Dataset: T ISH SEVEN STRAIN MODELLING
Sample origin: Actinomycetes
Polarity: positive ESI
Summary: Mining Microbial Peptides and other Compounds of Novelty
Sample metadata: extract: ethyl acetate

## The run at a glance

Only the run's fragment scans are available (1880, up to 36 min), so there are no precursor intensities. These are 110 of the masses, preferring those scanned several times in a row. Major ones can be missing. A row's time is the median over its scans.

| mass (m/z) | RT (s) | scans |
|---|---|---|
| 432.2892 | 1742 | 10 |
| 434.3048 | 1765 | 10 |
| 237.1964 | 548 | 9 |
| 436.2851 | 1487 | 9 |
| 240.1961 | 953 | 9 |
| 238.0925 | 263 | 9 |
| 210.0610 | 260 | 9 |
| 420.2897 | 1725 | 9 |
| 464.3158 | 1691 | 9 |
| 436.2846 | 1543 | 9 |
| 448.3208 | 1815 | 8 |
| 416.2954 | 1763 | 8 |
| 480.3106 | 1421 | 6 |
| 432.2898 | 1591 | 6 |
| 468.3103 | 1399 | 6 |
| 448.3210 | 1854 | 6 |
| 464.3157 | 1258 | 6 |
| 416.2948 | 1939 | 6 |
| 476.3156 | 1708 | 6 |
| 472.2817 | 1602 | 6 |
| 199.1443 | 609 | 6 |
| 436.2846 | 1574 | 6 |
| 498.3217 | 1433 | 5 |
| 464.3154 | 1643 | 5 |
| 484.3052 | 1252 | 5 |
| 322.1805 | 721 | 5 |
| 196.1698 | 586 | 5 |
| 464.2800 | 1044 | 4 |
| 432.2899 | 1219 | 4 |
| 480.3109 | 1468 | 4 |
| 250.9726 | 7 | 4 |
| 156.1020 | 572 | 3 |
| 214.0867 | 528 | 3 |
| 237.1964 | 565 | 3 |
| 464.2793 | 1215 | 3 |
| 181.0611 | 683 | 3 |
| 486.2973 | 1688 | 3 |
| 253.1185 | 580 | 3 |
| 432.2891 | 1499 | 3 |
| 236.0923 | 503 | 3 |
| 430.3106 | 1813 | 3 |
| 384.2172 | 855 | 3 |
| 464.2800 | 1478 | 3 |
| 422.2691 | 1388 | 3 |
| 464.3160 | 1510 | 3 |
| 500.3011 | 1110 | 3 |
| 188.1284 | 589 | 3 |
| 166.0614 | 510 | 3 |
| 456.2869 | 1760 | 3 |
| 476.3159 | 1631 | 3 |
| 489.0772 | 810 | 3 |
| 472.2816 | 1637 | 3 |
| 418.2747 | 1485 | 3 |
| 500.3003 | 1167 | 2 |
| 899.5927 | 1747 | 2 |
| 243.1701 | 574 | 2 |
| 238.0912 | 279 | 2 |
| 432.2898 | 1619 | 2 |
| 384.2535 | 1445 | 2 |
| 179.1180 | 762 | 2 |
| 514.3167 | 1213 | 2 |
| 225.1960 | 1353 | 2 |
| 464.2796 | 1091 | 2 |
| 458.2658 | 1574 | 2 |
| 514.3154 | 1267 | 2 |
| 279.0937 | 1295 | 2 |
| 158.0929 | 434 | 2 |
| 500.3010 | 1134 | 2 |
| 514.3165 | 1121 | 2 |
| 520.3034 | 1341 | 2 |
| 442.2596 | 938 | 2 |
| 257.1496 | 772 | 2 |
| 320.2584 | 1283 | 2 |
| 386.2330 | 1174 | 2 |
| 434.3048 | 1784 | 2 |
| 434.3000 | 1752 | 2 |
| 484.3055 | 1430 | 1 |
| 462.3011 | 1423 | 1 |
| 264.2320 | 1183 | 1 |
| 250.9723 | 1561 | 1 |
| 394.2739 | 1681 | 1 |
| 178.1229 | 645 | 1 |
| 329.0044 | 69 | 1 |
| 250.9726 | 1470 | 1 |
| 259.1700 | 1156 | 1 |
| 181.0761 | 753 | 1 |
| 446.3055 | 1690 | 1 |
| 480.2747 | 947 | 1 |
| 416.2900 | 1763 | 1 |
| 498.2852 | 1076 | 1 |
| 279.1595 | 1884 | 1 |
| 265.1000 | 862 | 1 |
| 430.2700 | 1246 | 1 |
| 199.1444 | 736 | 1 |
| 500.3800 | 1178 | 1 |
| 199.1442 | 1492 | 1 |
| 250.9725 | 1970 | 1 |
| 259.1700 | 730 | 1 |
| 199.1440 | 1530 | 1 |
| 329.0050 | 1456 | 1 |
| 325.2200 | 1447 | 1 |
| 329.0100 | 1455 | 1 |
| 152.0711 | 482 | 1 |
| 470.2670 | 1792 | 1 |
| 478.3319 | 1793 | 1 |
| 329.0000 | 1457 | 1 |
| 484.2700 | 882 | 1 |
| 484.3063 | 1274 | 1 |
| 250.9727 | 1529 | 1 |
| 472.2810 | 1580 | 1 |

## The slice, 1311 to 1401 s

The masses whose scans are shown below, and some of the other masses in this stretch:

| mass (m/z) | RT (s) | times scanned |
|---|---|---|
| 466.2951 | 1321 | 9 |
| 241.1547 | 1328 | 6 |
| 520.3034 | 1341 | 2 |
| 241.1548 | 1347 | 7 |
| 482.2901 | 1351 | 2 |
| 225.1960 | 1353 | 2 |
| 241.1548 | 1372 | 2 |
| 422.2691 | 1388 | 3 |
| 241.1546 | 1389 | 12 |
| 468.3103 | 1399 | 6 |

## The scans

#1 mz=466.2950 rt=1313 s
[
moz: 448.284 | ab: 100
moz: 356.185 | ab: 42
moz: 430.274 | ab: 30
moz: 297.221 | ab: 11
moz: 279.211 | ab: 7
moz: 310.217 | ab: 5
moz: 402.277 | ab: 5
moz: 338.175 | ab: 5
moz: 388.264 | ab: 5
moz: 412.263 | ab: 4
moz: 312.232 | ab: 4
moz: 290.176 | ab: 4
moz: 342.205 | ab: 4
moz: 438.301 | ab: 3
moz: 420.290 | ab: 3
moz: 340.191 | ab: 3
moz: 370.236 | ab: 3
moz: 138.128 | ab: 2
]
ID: Ion formula C29H40NO4+; adduct and structure open.
Fragment ions: 279.211: C21H27+; 297.221: C21H29O+; 310.217: C21H28NO+; 312.232: C21H30NO+; 338.175: C21H24NO3+; 356.185: C21H26NO4+; 388.264: C27H34NO+ (loss of C2H6O3); 402.277: C28H36NO+ (loss of CH2O2 + H2O); 412.263: C29H34NO+ (loss of 3 H2O); 430.274: C29H36NO2+ (loss of 2 H2O); 448.284: C29H38NO3+ (loss of H2O)

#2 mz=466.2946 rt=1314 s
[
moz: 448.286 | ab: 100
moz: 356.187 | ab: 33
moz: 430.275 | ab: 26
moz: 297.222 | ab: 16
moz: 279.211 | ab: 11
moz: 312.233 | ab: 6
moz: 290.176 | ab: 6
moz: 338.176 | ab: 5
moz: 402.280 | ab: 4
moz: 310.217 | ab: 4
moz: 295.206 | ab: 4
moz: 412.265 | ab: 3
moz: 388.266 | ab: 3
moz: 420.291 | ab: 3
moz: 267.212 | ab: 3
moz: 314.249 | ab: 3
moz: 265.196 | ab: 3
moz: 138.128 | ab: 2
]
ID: Ion formula C29H40NO4+; adduct and structure open.
Fragment ions: 279.211: C21H27+; 290.176: C17H24NO3+; 297.222: C21H29O+; 312.233: C21H30NO+; 338.176: C21H24NO3+; 356.187: C21H26NO4+; 430.275: C29H36NO2+ (loss of 2 H2O); 448.286: C29H38NO3+ (loss of H2O)

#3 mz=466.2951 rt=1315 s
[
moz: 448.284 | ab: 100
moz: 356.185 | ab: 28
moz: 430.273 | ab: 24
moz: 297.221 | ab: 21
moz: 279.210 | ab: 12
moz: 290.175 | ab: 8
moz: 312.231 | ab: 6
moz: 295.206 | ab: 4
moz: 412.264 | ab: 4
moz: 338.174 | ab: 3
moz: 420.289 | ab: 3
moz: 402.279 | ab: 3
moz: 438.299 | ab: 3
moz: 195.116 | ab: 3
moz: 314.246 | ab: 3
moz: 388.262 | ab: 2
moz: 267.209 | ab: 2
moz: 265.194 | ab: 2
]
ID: Ion formula C29H40NO4+; adduct and structure open.
Fragment ions: 279.210: C21H27+; 290.175: C17H24NO3+; 297.221: C21H29O+; 312.231: C21H30NO+; 356.185: C21H26NO4+; 430.273: C29H36NO2+ (loss of 2 H2O); 448.284: C29H38NO3+ (loss of H2O)

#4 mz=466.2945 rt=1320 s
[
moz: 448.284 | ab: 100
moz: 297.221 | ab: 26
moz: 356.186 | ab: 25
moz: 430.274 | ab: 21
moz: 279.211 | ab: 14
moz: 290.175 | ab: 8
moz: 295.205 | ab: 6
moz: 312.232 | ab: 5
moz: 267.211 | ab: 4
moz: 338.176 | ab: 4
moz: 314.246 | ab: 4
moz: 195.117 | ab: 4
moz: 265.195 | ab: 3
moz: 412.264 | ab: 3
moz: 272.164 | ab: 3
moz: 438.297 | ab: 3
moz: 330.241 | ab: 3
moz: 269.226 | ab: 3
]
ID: Ion formula C29H40NO4+; adduct and structure open.
Fragment ions: 267.211: C20H27+; 279.211: C21H27+; 290.175: C17H24NO3+; 295.205: C21H27O+; 297.221: C21H29O+; 312.232: C21H30NO+; 314.246: C21H32NO+; 338.176: C21H24NO3+; 356.186: C21H26NO4+; 430.274: C29H36NO2+ (loss of 2 H2O); 448.284: C29H38NO3+ (loss of H2O)

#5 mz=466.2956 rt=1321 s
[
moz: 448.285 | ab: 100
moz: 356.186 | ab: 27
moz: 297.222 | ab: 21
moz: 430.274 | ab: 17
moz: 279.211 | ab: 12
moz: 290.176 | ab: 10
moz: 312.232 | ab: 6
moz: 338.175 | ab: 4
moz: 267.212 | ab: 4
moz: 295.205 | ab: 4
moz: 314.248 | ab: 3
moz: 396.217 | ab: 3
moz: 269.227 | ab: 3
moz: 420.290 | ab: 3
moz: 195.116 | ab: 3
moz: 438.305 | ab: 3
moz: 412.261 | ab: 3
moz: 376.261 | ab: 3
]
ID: Ion formula C29H40NO4+; adduct and structure open.
Fragment ions: 279.211: C21H27+; 290.176: C17H24NO3+; 297.222: C21H29O+; 312.232: C21H30NO+; 338.175: C21H24NO3+; 356.186: C21H26NO4+; 430.274: C29H36NO2+ (loss of 2 H2O); 448.285: C29H38NO3+ (loss of H2O)

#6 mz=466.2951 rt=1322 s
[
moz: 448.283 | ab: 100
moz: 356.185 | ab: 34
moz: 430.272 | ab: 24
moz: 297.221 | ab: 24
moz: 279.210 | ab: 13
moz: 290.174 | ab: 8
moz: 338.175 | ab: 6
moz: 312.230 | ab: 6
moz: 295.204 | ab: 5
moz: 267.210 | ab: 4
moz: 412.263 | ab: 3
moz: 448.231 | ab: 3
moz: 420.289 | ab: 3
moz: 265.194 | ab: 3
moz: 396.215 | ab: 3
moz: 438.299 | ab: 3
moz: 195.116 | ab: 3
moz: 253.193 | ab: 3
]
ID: Ion formula C29H40NO4+; adduct and structure open.
Fragment ions: 279.210: C21H27+; 290.174: C17H24NO3+; 295.204: C21H27O+; 297.221: C21H29O+; 312.230: C21H30NO+; 338.175: C21H24NO3+; 356.185: C21H26NO4+; 430.272: C29H36NO2+ (loss of 2 H2O); 448.283: C29H38NO3+ (loss of H2O)

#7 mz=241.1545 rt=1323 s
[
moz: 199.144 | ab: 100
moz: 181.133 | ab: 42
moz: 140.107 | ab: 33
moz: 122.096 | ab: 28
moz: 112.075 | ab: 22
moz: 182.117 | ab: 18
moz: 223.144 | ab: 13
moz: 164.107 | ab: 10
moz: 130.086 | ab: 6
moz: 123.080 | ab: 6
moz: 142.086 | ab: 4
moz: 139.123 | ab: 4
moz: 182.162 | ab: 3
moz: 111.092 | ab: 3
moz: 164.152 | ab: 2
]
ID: C12H21N2O3+; most likely C12H20N2O3 as [M+H]+. No structure assigned.
Fragment ions: 112.075: C6H10NO+; 122.096: C8H12N+; 123.080: C8H11O+; 130.086: C6H12NO2+; 140.107: C8H14NO+; 142.086: C7H12NO2+ (loss of C5H9NO); 164.107: C10H14NO+ (loss of C2H7NO2); 181.133: C10H17N2O+ (loss of C2H4O2); 182.117: C10H16NO2+ (loss of C2H5NO); 199.144: C10H19N2O2+ (loss of C2H2O); 223.144: C12H19N2O2+ (loss of H2O)

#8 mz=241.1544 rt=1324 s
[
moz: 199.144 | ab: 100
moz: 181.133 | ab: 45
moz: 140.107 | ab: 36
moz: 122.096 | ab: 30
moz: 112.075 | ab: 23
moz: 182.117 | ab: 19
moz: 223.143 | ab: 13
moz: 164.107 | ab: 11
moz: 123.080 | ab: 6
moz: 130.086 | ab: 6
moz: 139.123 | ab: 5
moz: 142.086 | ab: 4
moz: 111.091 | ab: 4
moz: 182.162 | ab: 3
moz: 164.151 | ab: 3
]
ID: C12H21N2O3+; most likely C12H20N2O3 as [M+H]+. No structure assigned.
Fragment ions: 112.075: C6H10NO+; 122.096: C8H12N+; 123.080: C8H11O+; 130.086: C6H12NO2+; 139.123: C8H15N2+; 140.107: C8H14NO+; 142.086: C7H12NO2+ (loss of C5H9NO); 164.107: C10H14NO+ (loss of C2H7NO2); 181.133: C10H17N2O+ (loss of C2H4O2); 182.117: C10H16NO2+ (loss of C2H5NO); 199.144: C10H19N2O2+ (loss of C2H2O); 223.143: C12H19N2O2+ (loss of H2O)

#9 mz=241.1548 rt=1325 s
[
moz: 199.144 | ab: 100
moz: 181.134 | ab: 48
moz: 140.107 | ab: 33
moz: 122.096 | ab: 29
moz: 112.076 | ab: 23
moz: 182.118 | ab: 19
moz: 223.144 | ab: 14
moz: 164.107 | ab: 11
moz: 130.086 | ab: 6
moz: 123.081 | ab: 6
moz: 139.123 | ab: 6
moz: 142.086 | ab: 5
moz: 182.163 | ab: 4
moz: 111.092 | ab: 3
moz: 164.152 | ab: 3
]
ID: C12H21N2O3+; most likely C12H20N2O3 as [M+H]+. No structure assigned.
Fragment ions: 112.076: C6H10NO+; 122.096: C8H12N+; 123.081: C8H11O+; 130.086: C6H12NO2+; 139.123: C8H15N2+; 140.107: C8H14NO+; 142.086: C7H12NO2+ (loss of C5H9NO); 164.107: C10H14NO+ (loss of C2H7NO2); 181.134: C10H17N2O+ (loss of C2H4O2); 182.118: C10H16NO2+ (loss of C2H5NO); 199.144: C10H19N2O2+ (loss of C2H2O); 223.144: C12H19N2O2+ (loss of H2O)

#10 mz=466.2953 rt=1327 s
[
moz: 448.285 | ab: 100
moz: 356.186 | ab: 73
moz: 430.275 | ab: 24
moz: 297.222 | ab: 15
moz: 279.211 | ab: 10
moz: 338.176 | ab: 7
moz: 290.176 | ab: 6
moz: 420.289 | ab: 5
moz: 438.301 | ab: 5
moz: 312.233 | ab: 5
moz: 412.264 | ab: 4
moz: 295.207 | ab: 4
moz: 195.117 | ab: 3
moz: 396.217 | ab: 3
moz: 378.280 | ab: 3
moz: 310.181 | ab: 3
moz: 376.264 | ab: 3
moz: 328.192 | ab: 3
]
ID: Ion formula C29H40NO4+; adduct and structure open.
Fragment ions: 279.211: C21H27+; 290.176: C17H24NO3+; 297.222: C21H29O+; 312.233: C21H30NO+; 338.176: C21H24NO3+; 356.186: C21H26NO4+; 420.289: C28H38NO2+ (loss of CH2O2); 430.275: C29H36NO2+ (loss of 2 H2O); 438.301: C28H40NO3+ (loss of CO); 448.285: C29H38NO3+ (loss of H2O)

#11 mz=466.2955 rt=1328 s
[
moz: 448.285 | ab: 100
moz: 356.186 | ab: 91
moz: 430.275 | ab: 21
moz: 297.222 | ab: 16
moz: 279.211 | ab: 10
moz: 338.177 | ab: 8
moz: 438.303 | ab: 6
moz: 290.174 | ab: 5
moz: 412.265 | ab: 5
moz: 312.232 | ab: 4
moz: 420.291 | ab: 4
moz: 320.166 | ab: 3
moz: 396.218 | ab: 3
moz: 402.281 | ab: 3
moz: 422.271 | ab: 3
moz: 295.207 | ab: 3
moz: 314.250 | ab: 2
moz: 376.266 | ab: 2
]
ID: Ion formula C29H40NO4+; adduct and structure open.
Fragment ions: 279.211: C21H27+; 290.174: C17H24NO3+; 297.222: C21H29O+; 312.232: C21H30NO+; 338.177: C21H24NO3+; 356.186: C21H26NO4+; 412.265: C29H34NO+ (loss of 3 H2O); 430.275: C29H36NO2+ (loss of 2 H2O); 448.285: C29H38NO3+ (loss of H2O)

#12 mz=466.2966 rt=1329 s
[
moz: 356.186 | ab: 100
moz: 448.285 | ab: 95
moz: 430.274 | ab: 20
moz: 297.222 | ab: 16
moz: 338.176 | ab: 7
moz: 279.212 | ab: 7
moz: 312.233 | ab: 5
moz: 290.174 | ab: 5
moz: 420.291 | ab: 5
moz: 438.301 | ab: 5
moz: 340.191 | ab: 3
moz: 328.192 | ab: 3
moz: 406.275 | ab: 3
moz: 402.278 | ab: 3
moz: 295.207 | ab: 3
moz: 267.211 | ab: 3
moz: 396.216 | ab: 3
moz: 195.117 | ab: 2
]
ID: Ion formula C29H40NO4+; adduct and structure open.
Fragment ions: 279.212: C21H27+; 290.174: C17H24NO3+; 297.222: C21H29O+; 312.233: C21H30NO+; 338.176: C21H24NO3+; 356.186: C21H26NO4+; 420.291: C28H38NO2+ (loss of CH2O2); 430.274: C29H36NO2+ (loss of 2 H2O); 438.301: C28H40NO3+ (loss of CO); 448.285: C29H38NO3+ (loss of H2O)

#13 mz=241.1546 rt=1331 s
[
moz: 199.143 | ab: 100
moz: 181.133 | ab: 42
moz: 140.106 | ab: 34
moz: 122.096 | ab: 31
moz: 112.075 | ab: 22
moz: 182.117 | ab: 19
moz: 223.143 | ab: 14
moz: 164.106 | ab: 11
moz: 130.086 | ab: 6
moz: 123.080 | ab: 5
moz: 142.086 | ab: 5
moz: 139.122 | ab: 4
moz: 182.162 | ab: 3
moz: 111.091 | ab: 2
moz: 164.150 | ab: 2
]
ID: Ion formula C12H21N2O3+; adduct and structure open.
Fragment ions: 112.075: C6H10NO+; 122.096: C8H12N+; 123.080: C8H11O+; 130.086: C6H12NO2+; 139.122: C8H15N2+; 140.106: C8H14NO+; 142.086: C7H12NO2+ (loss of C5H9NO); 164.106: C10H14NO+ (loss of C2H7NO2); 181.133: C10H17N2O+ (loss of C2H4O2); 182.117: C10H16NO2+ (loss of C2H5NO); 199.143: C10H19N2O2+ (loss of C2H2O); 223.143: C12H19N2O2+ (loss of H2O)

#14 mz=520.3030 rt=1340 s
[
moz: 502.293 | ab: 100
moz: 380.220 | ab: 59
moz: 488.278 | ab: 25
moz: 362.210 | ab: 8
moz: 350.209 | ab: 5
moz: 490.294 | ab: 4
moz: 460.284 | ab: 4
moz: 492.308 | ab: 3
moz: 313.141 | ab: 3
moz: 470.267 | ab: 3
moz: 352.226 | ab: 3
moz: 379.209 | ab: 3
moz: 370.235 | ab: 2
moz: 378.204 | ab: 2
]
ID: Losses from the precursor: H2O to 502.293, CH4O to 488.278. Formula candidates: C32H42NO5+, score 0.56; C30H43NNaO5+, score 0.28. Assuming C32H42NO5+: assigned product ions: 502.293 C32H40NO4+, 490.294 C31H40NO4+, 488.278 C31H38NO4+, 460.284 C30H38NO3+, 380.220 C24H30NO3+, 362.210 C24H28NO2+, 350.209 C23H28NO2+.

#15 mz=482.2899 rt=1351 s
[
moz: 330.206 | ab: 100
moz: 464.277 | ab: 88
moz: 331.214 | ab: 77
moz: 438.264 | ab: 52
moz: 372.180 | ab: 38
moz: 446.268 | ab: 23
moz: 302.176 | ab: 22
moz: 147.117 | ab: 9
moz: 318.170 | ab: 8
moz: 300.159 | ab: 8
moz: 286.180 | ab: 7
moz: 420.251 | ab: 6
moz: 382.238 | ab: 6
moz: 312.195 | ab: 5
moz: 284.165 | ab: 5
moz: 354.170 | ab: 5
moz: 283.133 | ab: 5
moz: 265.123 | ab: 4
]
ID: Ion formula probably C29H40NO5+.
Fragment ions: 147.117: C11H15+; 265.123: C18H17O2+; 283.133: C18H19O3+; 284.165: C18H22NO2+; 286.180: C18H24NO2+; 300.159: C18H22NO3+; 302.176: C18H24NO3+; 312.195: C20H26NO2+; 318.170: C18H24NO4+; 330.206: C20H28NO3+; 354.170: C21H24NO4+; 372.180: C21H26NO5+; 382.238: C24H32NO3+; 420.251: C27H34NO3+ (loss of C2H6O2); 438.264: C27H36NO4+ (loss of C2H4O); 446.268: C29H36NO3+ (loss of 2 H2O); 464.277: C29H38NO4+ (loss of H2O)

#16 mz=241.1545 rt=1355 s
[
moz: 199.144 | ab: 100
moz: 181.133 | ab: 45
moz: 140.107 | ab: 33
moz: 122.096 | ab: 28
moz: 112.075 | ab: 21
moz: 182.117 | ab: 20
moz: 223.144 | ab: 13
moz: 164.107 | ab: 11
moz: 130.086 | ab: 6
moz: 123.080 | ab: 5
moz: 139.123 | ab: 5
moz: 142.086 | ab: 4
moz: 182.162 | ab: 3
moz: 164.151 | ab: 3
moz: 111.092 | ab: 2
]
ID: C12H21N2O3+; most likely C12H20N2O3 as [M+H]+. No structure assigned.
Fragment ions: 112.075: C6H10NO+; 122.096: C8H12N+; 123.080: C8H11O+; 130.086: C6H12NO2+; 139.123: C8H15N2+; 140.107: C8H14NO+; 164.107: C10H14NO+ (loss of C2H7NO2); 181.133: C10H17N2O+ (loss of C2H4O2); 182.117: C10H16NO2+ (loss of C2H5NO); 199.144: C10H19N2O2+ (loss of C2H2O); 223.144: C12H19N2O2+ (loss of H2O)

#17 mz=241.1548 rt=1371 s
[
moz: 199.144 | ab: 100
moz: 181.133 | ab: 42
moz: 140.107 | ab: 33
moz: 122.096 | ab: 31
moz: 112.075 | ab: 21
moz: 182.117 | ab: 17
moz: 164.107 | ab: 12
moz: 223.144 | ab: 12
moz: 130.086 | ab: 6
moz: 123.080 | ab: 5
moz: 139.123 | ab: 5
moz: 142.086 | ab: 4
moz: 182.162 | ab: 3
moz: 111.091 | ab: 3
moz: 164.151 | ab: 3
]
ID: C12H21N2O3+; most likely C12H20N2O3 as [M+H]+. No structure assigned.
Fragment ions: 112.075: C6H10NO+; 122.096: C8H12N+; 123.080: C8H11O+; 130.086: C6H12NO2+; 139.123: C8H15N2+; 140.107: C8H14NO+; 142.086: C7H12NO2+ (loss of C5H9NO); 164.107: C10H14NO+ (loss of C2H7NO2); 181.133: C10H17N2O+ (loss of C2H4O2); 182.117: C10H16NO2+ (loss of C2H5NO); 199.144: C10H19N2O2+ (loss of C2H2O); 223.144: C12H19N2O2+ (loss of H2O)

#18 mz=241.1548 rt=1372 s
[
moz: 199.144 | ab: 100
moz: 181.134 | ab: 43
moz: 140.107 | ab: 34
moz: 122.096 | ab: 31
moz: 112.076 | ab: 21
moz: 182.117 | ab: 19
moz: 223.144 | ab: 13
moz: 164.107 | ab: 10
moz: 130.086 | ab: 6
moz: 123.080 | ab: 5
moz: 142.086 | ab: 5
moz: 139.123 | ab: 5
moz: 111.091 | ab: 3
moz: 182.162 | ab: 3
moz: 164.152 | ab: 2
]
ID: C12H21N2O3+; most likely C12H20N2O3 as [M+H]+. No structure assigned.
Fragment ions: 112.076: C6H10NO+; 122.096: C8H12N+; 123.080: C8H11O+; 130.086: C6H12NO2+; 139.123: C8H15N2+; 140.107: C8H14NO+; 142.086: C7H12NO2+ (loss of C5H9NO); 164.107: C10H14NO+ (loss of C2H7NO2); 181.134: C10H17N2O+ (loss of C2H4O2); 182.117: C10H16NO2+ (loss of C2H5NO); 199.144: C10H19N2O2+ (loss of C2H2O); 223.144: C12H19N2O2+ (loss of H2O)

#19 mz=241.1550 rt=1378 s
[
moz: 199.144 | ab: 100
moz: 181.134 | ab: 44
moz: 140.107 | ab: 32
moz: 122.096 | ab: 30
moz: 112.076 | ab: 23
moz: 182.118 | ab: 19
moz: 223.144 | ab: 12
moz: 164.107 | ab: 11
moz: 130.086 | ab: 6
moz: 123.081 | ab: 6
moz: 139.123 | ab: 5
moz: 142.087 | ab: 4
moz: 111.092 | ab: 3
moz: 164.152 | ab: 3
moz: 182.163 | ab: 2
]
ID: Ion formula C12H21N2O3+; adduct and structure open.
Fragment ions: 112.076: C6H10NO+; 122.096: C8H12N+; 123.081: C8H11O+; 130.086: C6H12NO2+; 139.123: C8H15N2+; 140.107: C8H14NO+; 164.107: C10H14NO+ (loss of C2H7NO2); 181.134: C10H17N2O+ (loss of C2H4O2); 182.118: C10H16NO2+ (loss of C2H5NO); 199.144: C10H19N2O2+ (loss of C2H2O); 223.144: C12H19N2O2+ (loss of H2O)

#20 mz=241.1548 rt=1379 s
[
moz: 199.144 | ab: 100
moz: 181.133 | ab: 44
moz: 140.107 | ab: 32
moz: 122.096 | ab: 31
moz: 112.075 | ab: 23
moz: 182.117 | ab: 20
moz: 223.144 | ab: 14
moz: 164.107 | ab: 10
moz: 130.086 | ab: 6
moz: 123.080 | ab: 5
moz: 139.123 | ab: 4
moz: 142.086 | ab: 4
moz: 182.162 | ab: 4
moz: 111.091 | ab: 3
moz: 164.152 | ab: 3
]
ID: Ion formula C12H21N2O3+; adduct and structure open.
Fragment ions: 112.075: C6H10NO+; 122.096: C8H12N+; 123.080: C8H11O+; 130.086: C6H12NO2+; 139.123: C8H15N2+; 140.107: C8H14NO+; 142.086: C7H12NO2+ (loss of C5H9NO); 164.107: C10H14NO+ (loss of C2H7NO2); 181.133: C10H17N2O+ (loss of C2H4O2); 182.117: C10H16NO2+ (loss of C2H5NO); 199.144: C10H19N2O2+ (loss of C2H2O); 223.144: C12H19N2O2+ (loss of H2O)

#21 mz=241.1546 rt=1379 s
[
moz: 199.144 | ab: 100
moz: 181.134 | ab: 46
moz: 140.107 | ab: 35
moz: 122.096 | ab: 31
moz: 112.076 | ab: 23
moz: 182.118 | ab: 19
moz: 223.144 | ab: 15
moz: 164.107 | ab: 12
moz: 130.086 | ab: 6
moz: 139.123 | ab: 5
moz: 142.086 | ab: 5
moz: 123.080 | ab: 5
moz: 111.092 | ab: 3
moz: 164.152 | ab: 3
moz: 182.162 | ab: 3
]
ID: Ion formula C12H21N2O3+; adduct and structure open.
Fragment ions: 112.076: C6H10NO+; 122.096: C8H12N+; 123.080: C8H11O+; 130.086: C6H12NO2+; 139.123: C8H15N2+; 140.107: C8H14NO+; 142.086: C7H12NO2+ (loss of C5H9NO); 164.107: C10H14NO+ (loss of C2H7NO2); 181.134: C10H17N2O+ (loss of C2H4O2); 182.118: C10H16NO2+ (loss of C2H5NO); 199.144: C10H19N2O2+ (loss of C2H2O); 223.144: C12H19N2O2+ (loss of H2O)

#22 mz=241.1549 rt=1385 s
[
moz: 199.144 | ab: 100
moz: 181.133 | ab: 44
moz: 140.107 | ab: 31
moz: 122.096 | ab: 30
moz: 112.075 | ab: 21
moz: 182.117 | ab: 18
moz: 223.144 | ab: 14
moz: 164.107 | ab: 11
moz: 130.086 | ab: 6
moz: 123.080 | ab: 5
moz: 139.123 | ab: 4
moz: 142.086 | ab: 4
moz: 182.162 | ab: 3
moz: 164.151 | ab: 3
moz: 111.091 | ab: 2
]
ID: Ion formula C12H21N2O3+; adduct and structure open.
Fragment ions: 112.075: C6H10NO+; 122.096: C8H12N+; 123.080: C8H11O+; 130.086: C6H12NO2+; 139.123: C8H15N2+; 140.107: C8H14NO+; 142.086: C7H12NO2+ (loss of C5H9NO); 164.107: C10H14NO+ (loss of C2H7NO2); 181.133: C10H17N2O+ (loss of C2H4O2); 182.117: C10H16NO2+ (loss of C2H5NO); 199.144: C10H19N2O2+ (loss of C2H2O); 223.144: C12H19N2O2+ (loss of H2O)

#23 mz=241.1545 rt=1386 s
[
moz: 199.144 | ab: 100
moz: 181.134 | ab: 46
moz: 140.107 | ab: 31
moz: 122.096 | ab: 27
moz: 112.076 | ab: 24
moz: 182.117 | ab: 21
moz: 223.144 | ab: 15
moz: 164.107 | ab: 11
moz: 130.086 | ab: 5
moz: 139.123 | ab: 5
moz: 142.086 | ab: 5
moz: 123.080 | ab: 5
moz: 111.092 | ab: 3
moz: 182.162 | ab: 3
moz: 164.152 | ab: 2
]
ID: Ion formula C12H21N2O3+; adduct and structure open.
Fragment ions: 112.076: C6H10NO+; 122.096: C8H12N+; 123.080: C8H11O+; 130.086: C6H12NO2+; 139.123: C8H15N2+; 140.107: C8H14NO+; 142.086: C7H12NO2+ (loss of C5H9NO); 164.107: C10H14NO+ (loss of C2H7NO2); 181.134: C10H17N2O+ (loss of C2H4O2); 182.117: C10H16NO2+ (loss of C2H5NO); 199.144: C10H19N2O2+ (loss of C2H2O); 223.144: C12H19N2O2+ (loss of H2O)

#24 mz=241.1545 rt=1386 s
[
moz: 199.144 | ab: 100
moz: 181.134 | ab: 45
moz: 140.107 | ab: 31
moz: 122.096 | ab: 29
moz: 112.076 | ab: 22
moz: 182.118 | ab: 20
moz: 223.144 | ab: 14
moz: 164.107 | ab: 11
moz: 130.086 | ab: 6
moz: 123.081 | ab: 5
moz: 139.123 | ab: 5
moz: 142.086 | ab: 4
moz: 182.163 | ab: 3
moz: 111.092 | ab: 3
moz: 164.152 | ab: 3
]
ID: C12H21N2O3+; most likely C12H20N2O3 as [M+H]+. No structure assigned.
Fragment ions: 112.076: C6H10NO+; 122.096: C8H12N+; 123.081: C8H11O+; 130.086: C6H12NO2+; 139.123: C8H15N2+; 140.107: C8H14NO+; 142.086: C7H12NO2+ (loss of C5H9NO); 164.107: C10H14NO+ (loss of C2H7NO2); 181.134: C10H17N2O+ (loss of C2H4O2); 182.118: C10H16NO2+ (loss of C2H5NO); 199.144: C10H19N2O2+ (loss of C2H2O); 223.144: C12H19N2O2+ (loss of H2O)

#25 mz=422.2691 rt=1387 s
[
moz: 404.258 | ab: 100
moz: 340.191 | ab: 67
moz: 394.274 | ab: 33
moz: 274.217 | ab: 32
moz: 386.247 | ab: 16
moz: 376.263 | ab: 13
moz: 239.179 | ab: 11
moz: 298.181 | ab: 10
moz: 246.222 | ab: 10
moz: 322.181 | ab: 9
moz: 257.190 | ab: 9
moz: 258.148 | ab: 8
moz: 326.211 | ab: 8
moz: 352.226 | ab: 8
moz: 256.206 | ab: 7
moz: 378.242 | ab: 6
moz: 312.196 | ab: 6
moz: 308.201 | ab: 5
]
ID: Ion formula probably C27H36NO3+.
Fragment ions: 239.179: C18H23+; 246.222: C17H28N+; 256.206: C18H26N+; 257.190: C18H25O+; 258.148: C16H20NO2+; 274.217: C18H28NO+; 298.181: C19H24NO2+; 308.201: C21H26NO+; 312.196: C20H26NO2+; 322.181: C21H24NO2+; 326.211: C21H28NO2+ (loss of C6H8O); 340.191: C21H26NO3+ (loss of C6H10); 352.226: C23H30NO2+ (loss of C4H6O); 376.263: C26H34NO+ (loss of CH2O2); 378.242: C25H32NO2+ (loss of C2H4O); 386.247: C27H32NO+ (loss of 2 H2O); 394.274: C26H36NO2+ (loss of CO); 404.258: C27H34NO2+ (loss of H2O)

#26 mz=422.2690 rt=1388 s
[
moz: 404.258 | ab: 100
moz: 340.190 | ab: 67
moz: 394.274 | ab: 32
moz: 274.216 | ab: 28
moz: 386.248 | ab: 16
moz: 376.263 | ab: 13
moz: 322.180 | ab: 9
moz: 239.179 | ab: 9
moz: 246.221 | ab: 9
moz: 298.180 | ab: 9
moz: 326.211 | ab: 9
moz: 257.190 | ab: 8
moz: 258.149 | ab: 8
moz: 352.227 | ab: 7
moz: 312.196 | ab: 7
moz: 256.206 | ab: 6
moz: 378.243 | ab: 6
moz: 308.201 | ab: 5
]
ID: C27H36NO3+; most likely C27H35NO3 as [M+H]+. No structure assigned.
Fragment ions: 239.179: C18H23+; 246.221: C17H28N+; 256.206: C18H26N+; 257.190: C18H25O+; 258.149: C16H20NO2+; 274.216: C18H28NO+; 298.180: C19H24NO2+; 308.201: C21H26NO+; 312.196: C20H26NO2+; 322.180: C21H24NO2+; 326.211: C21H28NO2+ (loss of C6H8O); 340.190: C21H26NO3+ (loss of C6H10); 352.227: C23H30NO2+ (loss of C4H6O); 376.263: C26H34NO+ (loss of CH2O2); 378.243: C25H32NO2+ (loss of C2H4O); 386.248: C27H32NO+ (loss of 2 H2O); 394.274: C26H36NO2+ (loss of CO); 404.258: C27H34NO2+ (loss of H2O)

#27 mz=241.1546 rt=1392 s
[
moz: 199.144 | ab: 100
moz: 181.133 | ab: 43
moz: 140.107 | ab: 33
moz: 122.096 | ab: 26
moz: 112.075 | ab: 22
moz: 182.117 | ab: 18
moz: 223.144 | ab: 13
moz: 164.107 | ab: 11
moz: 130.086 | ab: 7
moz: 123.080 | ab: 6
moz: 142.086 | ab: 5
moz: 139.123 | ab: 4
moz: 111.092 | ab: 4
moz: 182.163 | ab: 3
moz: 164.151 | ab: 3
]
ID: C12H21N2O3+; most likely C12H20N2O3 as [M+H]+. No structure assigned.
Fragment ions: 112.075: C6H10NO+; 122.096: C8H12N+; 123.080: C8H11O+; 130.086: C6H12NO2+; 139.123: C8H15N2+; 140.107: C8H14NO+; 142.086: C7H12NO2+ (loss of C5H9NO); 164.107: C10H14NO+ (loss of C2H7NO2); 181.133: C10H17N2O+ (loss of C2H4O2); 182.117: C10H16NO2+ (loss of C2H5NO); 199.144: C10H19N2O2+ (loss of C2H2O); 223.144: C12H19N2O2+ (loss of H2O)

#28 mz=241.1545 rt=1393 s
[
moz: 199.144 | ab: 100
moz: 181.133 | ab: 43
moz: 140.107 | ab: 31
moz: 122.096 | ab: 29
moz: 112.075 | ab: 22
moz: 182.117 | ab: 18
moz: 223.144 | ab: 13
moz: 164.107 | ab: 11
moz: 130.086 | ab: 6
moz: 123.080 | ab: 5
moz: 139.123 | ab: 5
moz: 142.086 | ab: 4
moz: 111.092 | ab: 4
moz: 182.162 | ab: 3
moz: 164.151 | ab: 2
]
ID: C12H21N2O3+; most likely C12H20N2O3 as [M+H]+. No structure assigned.
Fragment ions: 112.075: C6H10NO+; 122.096: C8H12N+; 123.080: C8H11O+; 130.086: C6H12NO2+; 139.123: C8H15N2+; 140.107: C8H14NO+; 164.107: C10H14NO+ (loss of C2H7NO2); 181.133: C10H17N2O+ (loss of C2H4O2); 182.117: C10H16NO2+ (loss of C2H5NO); 199.144: C10H19N2O2+ (loss of C2H2O); 223.144: C12H19N2O2+ (loss of H2O)

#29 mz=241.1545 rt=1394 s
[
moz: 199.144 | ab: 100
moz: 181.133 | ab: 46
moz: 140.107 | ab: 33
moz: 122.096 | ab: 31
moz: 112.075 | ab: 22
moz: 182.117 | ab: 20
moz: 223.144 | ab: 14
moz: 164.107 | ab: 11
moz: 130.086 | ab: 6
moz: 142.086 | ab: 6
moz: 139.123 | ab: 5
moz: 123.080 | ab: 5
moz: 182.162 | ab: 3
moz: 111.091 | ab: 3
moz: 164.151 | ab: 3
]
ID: C12H21N2O3+; most likely C12H20N2O3 as [M+H]+. No structure assigned.
Fragment ions: 112.075: C6H10NO+; 122.096: C8H12N+; 123.080: C8H11O+; 130.086: C6H12NO2+; 139.123: C8H15N2+; 140.107: C8H14NO+; 142.086: C7H12NO2+ (loss of C5H9NO); 164.107: C10H14NO+ (loss of C2H7NO2); 181.133: C10H17N2O+ (loss of C2H4O2); 182.117: C10H16NO2+ (loss of C2H5NO); 199.144: C10H19N2O2+ (loss of C2H2O); 223.144: C12H19N2O2+ (loss of H2O)

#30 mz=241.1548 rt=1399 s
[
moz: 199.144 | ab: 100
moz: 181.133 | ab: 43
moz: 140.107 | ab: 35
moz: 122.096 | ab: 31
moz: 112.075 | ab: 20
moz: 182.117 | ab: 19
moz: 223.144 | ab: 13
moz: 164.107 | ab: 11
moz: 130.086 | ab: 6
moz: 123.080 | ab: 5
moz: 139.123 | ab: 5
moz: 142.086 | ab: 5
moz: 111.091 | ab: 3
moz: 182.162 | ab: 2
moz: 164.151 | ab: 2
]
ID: C12H21N2O3+; most likely C12H20N2O3 as [M+H]+. No structure assigned.
Fragment ions: 112.075: C6H10NO+; 122.096: C8H12N+; 123.080: C8H11O+; 130.086: C6H12NO2+; 139.123: C8H15N2+; 140.107: C8H14NO+; 142.086: C7H12NO2+ (loss of C5H9NO); 164.107: C10H14NO+ (loss of C2H7NO2); 181.133: C10H17N2O+ (loss of C2H4O2); 182.117: C10H16NO2+ (loss of C2H5NO); 199.144: C10H19N2O2+ (loss of C2H2O); 223.144: C12H19N2O2+ (loss of H2O)

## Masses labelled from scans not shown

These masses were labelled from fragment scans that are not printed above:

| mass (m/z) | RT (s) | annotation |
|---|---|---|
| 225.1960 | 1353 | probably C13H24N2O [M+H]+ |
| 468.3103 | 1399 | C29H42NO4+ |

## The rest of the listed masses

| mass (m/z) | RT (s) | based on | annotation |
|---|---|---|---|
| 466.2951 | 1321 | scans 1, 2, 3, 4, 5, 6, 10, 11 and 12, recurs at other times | C29H40NO4+ (perhaps background, or a peak's tail) |
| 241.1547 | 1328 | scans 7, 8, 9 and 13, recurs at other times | probably C12H20N2O3 [M+H]+ (perhaps background, or a peak's tail) |
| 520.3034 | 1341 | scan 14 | unlabelled |
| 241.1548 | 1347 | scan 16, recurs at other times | probably C12H20N2O3 [M+H]+ (perhaps background, or a peak's tail) |
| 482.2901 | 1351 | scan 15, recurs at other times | tentatively C29H40NO5+ (perhaps background, or a peak's tail) |
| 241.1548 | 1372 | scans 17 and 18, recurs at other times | probably C12H20N2O3 [M+H]+ (perhaps background, or a peak's tail) |
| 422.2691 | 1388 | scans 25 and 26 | probably C27H35NO3 [M+H]+ |
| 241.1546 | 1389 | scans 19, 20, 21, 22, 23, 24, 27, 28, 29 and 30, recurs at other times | probably C12H20N2O3 [M+H]+ (perhaps background, or a peak's tail) |